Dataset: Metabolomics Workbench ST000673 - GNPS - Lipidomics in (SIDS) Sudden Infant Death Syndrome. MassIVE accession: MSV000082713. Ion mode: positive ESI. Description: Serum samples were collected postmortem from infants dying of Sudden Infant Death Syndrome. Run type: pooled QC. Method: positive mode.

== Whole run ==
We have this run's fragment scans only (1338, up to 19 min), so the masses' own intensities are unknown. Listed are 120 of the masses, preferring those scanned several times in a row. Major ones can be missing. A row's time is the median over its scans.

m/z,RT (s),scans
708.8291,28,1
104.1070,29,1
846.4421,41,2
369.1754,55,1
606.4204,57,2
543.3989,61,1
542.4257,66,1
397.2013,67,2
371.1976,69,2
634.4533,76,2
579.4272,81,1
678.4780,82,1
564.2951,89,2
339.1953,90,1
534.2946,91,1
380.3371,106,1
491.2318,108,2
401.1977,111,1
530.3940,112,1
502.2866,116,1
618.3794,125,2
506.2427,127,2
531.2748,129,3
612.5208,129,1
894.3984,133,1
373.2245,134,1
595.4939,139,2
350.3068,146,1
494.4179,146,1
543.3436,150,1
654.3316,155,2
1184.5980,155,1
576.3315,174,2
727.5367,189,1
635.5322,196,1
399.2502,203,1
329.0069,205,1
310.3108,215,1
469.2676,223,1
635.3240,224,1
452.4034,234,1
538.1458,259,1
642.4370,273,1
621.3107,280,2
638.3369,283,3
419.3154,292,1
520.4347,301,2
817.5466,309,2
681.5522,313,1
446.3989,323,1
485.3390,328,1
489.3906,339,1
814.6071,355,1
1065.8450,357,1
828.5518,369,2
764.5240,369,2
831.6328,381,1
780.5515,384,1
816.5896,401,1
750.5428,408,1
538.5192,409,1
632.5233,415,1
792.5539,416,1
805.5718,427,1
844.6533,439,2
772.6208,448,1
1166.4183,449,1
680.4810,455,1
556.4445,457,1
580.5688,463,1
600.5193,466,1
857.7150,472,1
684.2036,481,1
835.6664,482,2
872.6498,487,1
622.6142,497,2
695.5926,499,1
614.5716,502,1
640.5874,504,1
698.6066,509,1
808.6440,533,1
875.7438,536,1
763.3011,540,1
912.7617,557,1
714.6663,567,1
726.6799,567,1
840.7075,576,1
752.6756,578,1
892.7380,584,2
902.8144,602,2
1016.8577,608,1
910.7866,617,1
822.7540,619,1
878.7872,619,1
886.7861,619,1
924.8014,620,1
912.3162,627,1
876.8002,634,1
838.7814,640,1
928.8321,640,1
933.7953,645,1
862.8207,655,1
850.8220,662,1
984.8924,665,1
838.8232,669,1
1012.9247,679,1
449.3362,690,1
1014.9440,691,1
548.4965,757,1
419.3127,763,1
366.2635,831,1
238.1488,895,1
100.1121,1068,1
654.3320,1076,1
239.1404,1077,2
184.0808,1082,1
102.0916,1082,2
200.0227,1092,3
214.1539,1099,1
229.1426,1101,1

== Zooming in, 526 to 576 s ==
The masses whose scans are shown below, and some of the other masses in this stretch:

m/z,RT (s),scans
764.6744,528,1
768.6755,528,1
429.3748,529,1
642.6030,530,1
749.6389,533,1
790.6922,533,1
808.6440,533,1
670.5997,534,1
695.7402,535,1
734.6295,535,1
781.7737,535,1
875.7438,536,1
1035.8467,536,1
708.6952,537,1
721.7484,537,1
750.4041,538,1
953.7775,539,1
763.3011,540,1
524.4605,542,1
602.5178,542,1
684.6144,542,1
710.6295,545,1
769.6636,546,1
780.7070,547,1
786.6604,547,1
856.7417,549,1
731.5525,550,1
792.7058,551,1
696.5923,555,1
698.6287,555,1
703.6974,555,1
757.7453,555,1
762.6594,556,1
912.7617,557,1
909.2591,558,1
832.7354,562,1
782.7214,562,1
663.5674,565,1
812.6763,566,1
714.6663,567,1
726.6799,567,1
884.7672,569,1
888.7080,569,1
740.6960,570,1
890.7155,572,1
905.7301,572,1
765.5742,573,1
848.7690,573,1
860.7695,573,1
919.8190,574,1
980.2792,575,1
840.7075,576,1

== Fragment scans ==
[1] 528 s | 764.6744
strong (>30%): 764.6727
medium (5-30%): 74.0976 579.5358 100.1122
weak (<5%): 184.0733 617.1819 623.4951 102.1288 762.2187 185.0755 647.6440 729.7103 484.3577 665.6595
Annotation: By mass alone: 102.1288 C6H16N+, 100.1122 C6H14N+. No formula scored well. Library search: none.

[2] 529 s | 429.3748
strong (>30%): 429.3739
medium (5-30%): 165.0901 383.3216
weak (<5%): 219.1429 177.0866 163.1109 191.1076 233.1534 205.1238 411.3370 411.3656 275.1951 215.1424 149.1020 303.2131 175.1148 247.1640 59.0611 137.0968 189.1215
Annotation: Ion formula C29H49O2+; adduct and structure open. A better scan would help confirm this.

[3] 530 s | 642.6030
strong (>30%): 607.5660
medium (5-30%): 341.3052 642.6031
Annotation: Tentative composition C39H80NO5+.
Fragment ions:
  m/z 642.6031 precursor
  m/z 607.5660 C39H75O4+ loss of H2O + NH3
  m/z 341.3052 C21H41O3+

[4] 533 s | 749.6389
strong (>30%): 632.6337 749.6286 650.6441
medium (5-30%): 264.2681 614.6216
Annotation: Formula candidates: C45H85N2O6+, score 0.28. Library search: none.

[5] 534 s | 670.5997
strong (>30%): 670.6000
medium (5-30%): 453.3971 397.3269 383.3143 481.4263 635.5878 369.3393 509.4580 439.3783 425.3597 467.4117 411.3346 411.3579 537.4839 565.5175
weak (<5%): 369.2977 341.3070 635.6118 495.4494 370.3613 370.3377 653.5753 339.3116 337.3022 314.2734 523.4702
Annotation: Tentative composition C40H80NO6+. Likely class: Glycerolipids.
Fragment ions:
  m/z 670.6000 precursor
  m/z 653.5753 C40H77O6+ loss of NH3
  m/z 565.5175 C36H69O4+
  m/z 509.4580 C32H61O4+
  m/z 481.4263 C30H57O4+
  m/z 467.4117 C29H55O4+
  m/z 453.3971 C28H53O4+
  m/z 439.3783 C27H51O4+
  m/z 383.3143 C23H43O4+
  m/z 369.3393 C23H45O3+
  m/z 341.3070 C21H41O3+

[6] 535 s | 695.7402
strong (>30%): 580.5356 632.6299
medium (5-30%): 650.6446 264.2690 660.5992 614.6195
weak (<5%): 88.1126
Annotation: Reads as inorganic or metal-containing ion.

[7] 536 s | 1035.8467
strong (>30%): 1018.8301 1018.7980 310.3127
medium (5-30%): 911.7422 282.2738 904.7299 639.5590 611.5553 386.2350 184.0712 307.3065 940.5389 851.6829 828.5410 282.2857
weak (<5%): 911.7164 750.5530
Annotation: C61H116N2O8P+; most likely C61H112NO8P as [M+NH4]+. No structure assigned.

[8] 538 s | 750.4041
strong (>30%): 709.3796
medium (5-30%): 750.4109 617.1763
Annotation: Formula candidates: C39H60NO13+, score 0.15. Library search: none.

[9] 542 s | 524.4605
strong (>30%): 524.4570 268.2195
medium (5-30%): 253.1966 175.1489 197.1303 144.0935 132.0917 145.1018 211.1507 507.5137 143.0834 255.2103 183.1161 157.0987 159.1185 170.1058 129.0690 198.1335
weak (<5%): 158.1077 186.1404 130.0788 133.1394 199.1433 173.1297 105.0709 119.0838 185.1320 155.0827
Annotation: By mass alone: 145.1018 C11H13+, 105.0709 C8H9+. No formula scored well. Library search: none.

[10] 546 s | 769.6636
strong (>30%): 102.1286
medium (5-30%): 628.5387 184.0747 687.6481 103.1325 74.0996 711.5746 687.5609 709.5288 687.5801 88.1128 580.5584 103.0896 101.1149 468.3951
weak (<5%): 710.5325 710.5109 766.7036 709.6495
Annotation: By mass alone: 102.1286 C6H16N+, 88.1128 C5H14N+. No formula scored well. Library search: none.

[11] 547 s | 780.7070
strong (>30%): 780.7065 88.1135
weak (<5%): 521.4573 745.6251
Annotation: Ion formula C48H94NO6+; adduct and structure open. A better scan would help confirm this.

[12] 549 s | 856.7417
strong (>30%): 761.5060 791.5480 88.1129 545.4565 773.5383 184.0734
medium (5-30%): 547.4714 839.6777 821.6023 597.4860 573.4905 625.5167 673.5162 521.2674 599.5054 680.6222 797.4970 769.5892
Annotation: Formula only (level 4): ion C54H98NO6+; adduct uncertain.
Fragment ions:
  m/z 680.6222 C42H82NO5+
  m/z 599.5054 C39H67O4+
  m/z 597.4860 C39H65O4+
  m/z 573.4905 C37H65O4+
  m/z 547.4714 C35H63O4+
  m/z 545.4565 C35H61O4+
  m/z 88.1129 C5H14N+

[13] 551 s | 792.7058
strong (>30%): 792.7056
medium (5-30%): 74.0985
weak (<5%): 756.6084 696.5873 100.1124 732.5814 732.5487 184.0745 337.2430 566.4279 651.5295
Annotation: Tentative composition C49H94NO6+. A better scan would help confirm this.

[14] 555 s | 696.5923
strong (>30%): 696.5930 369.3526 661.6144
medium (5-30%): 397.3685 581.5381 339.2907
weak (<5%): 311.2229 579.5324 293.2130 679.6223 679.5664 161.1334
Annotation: Tentative composition C45H78NO4+. Likely class: Steroids and steroid derivatives.
Fragment ions:
  m/z 696.5930 precursor
  m/z 679.5664 C45H75O4+ loss of NH3
  m/z 397.3685 C25H49O3+
  m/z 369.3526 C27H45+
  m/z 339.2907 C21H39O3+
  m/z 311.2229 C18H31O4+
  m/z 293.2130 C18H29O3+
  m/z 161.1334 C12H17+

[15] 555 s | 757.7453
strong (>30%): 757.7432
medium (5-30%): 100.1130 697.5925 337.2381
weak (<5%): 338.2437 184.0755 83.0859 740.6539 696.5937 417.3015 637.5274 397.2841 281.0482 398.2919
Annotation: By mass alone: 100.1130 C6H14N+, 83.0859 C6H11+. No formula scored well. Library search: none.

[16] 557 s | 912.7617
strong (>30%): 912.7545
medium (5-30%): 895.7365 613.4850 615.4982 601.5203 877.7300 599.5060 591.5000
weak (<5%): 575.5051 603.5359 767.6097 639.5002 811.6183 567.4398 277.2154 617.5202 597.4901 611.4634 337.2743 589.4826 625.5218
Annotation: Neutral losses: NH3 to 895.7365, H2O + NH3 to 877.7300. No formula scored well. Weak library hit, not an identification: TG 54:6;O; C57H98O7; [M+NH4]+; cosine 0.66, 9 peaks. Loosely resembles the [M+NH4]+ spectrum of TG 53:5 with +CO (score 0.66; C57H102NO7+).

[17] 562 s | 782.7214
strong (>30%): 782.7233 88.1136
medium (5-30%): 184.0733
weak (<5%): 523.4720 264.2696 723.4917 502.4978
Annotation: Ion formula C48H96NO6+; adduct and structure open.

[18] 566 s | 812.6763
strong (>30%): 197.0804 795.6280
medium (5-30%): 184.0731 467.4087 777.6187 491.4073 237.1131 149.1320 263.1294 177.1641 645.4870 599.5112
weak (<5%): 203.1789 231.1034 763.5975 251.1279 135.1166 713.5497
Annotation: C51H90NO6+; most likely C51H86O6 as [M+NH4]+. No structure assigned. Likely class: Glycerolipids. A better scan would help confirm this.
Fragment ions:
  m/z 467.4087 C29H55O4+
  m/z 263.1294 C15H19O4+
  m/z 251.1279 C14H19O4+
  m/z 237.1131 C13H17O4+
  m/z 231.1034 C14H15O3+
  m/z 203.1789 C15H23+
  m/z 197.0804 C10H13O4+
  m/z 177.1641 C13H21+
  m/z 149.1320 C11H17+
  m/z 135.1166 C10H15+

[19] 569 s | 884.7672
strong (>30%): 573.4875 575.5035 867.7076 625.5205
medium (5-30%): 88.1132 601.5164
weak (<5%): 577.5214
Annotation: Ion formula C56H102NO6+; adduct and structure open. Likely class: Glycerolipids.
Fragment ions:
  m/z 625.5205 C41H69O4+
  m/z 577.5214 C37H69O4+
  m/z 575.5035 C37H67O4+
  m/z 573.4875 C37H65O4+

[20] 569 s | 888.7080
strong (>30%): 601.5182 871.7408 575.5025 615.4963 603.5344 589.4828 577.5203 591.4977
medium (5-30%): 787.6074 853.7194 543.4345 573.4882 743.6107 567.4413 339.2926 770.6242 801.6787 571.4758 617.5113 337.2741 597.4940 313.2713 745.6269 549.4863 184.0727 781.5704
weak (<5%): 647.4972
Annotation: Tentative composition C57H94NO6+.
Fragment ions:
  m/z 801.6787 C54H89O4+ loss of C3H5NO2
  m/z 770.6242 C55H80NO+
  m/z 745.6269 C54H81O+
  m/z 743.6107 C54H79O+
  m/z 615.4963 C39H67O5+
  m/z 603.5344 C39H71O4+
  m/z 601.5182 C39H69O4+
  m/z 591.4977 C37H67O5+
  m/z 589.4828 C37H65O5+
  m/z 577.5203 C37H69O4+
  m/z 575.5025 C37H67O4+
  m/z 573.4882 C37H65O4+
  m/z 567.4413 C37H59O4+
  m/z 549.4863 C35H65O4+
  m/z 337.2741 C21H37O3+

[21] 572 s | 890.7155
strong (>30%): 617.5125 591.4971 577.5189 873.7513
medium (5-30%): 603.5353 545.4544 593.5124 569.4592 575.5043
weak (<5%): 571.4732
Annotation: Tentative composition C57H96NO6+.
Fragment ions:
  m/z 617.5125 C39H69O5+
  m/z 603.5353 C39H71O4+
  m/z 593.5124 C37H69O5+
  m/z 591.4971 C37H67O5+
  m/z 577.5189 C37H69O4+
  m/z 575.5043 C37H67O4+
  m/z 571.4732 C37H63O4+
  m/z 569.4592 C37H61O4+

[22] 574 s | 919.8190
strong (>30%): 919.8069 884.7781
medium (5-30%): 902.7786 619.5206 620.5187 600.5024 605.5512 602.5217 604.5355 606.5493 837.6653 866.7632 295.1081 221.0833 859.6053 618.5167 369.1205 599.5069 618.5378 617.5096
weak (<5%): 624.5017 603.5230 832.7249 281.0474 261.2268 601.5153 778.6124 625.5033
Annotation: Tentative composition C57H108NO7+. The selected precursor is its M+1 isotope peak.

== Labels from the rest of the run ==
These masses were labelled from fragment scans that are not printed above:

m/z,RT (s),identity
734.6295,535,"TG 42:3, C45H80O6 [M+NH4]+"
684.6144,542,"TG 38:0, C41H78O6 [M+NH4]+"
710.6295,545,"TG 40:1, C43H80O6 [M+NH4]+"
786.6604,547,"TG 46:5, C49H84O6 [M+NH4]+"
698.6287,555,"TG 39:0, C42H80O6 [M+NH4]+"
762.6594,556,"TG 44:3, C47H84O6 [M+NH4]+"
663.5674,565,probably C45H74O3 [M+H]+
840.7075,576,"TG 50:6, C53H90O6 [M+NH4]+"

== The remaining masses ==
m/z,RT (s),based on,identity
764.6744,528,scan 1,no label
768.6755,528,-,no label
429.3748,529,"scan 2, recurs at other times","probably C29H49O2+ (perhaps background, or a peak's tail)"
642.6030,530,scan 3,tentatively C39H80NO5+
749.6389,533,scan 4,no label
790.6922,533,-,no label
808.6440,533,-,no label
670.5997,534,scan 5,tentatively C40H80NO6+
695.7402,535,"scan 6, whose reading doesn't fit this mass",no label
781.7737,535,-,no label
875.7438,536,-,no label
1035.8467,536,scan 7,probably C61H112NO8P [M+NH4]+
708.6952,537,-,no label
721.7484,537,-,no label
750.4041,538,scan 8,no label
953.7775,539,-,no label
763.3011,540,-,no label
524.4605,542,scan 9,no label
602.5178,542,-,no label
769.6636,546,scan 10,no label
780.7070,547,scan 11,probably C48H94NO6+
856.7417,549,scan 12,C54H98NO6+
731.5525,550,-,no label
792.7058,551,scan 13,tentatively C49H94NO6+
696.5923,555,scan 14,tentatively C45H78NO4+
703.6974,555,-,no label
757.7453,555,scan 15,no label
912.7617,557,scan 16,no label
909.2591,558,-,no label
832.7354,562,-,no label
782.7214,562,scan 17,probably C48H96NO6+
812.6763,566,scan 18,probably C51H86O6 [M+NH4]+
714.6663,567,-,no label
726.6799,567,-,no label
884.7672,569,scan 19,C56H102NO6+
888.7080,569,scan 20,tentatively C57H94NO6+
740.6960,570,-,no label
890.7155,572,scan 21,tentatively C57H96NO6+
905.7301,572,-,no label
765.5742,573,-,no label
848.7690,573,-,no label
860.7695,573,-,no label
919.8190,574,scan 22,perhaps an isotope peak of C57H108NO7+
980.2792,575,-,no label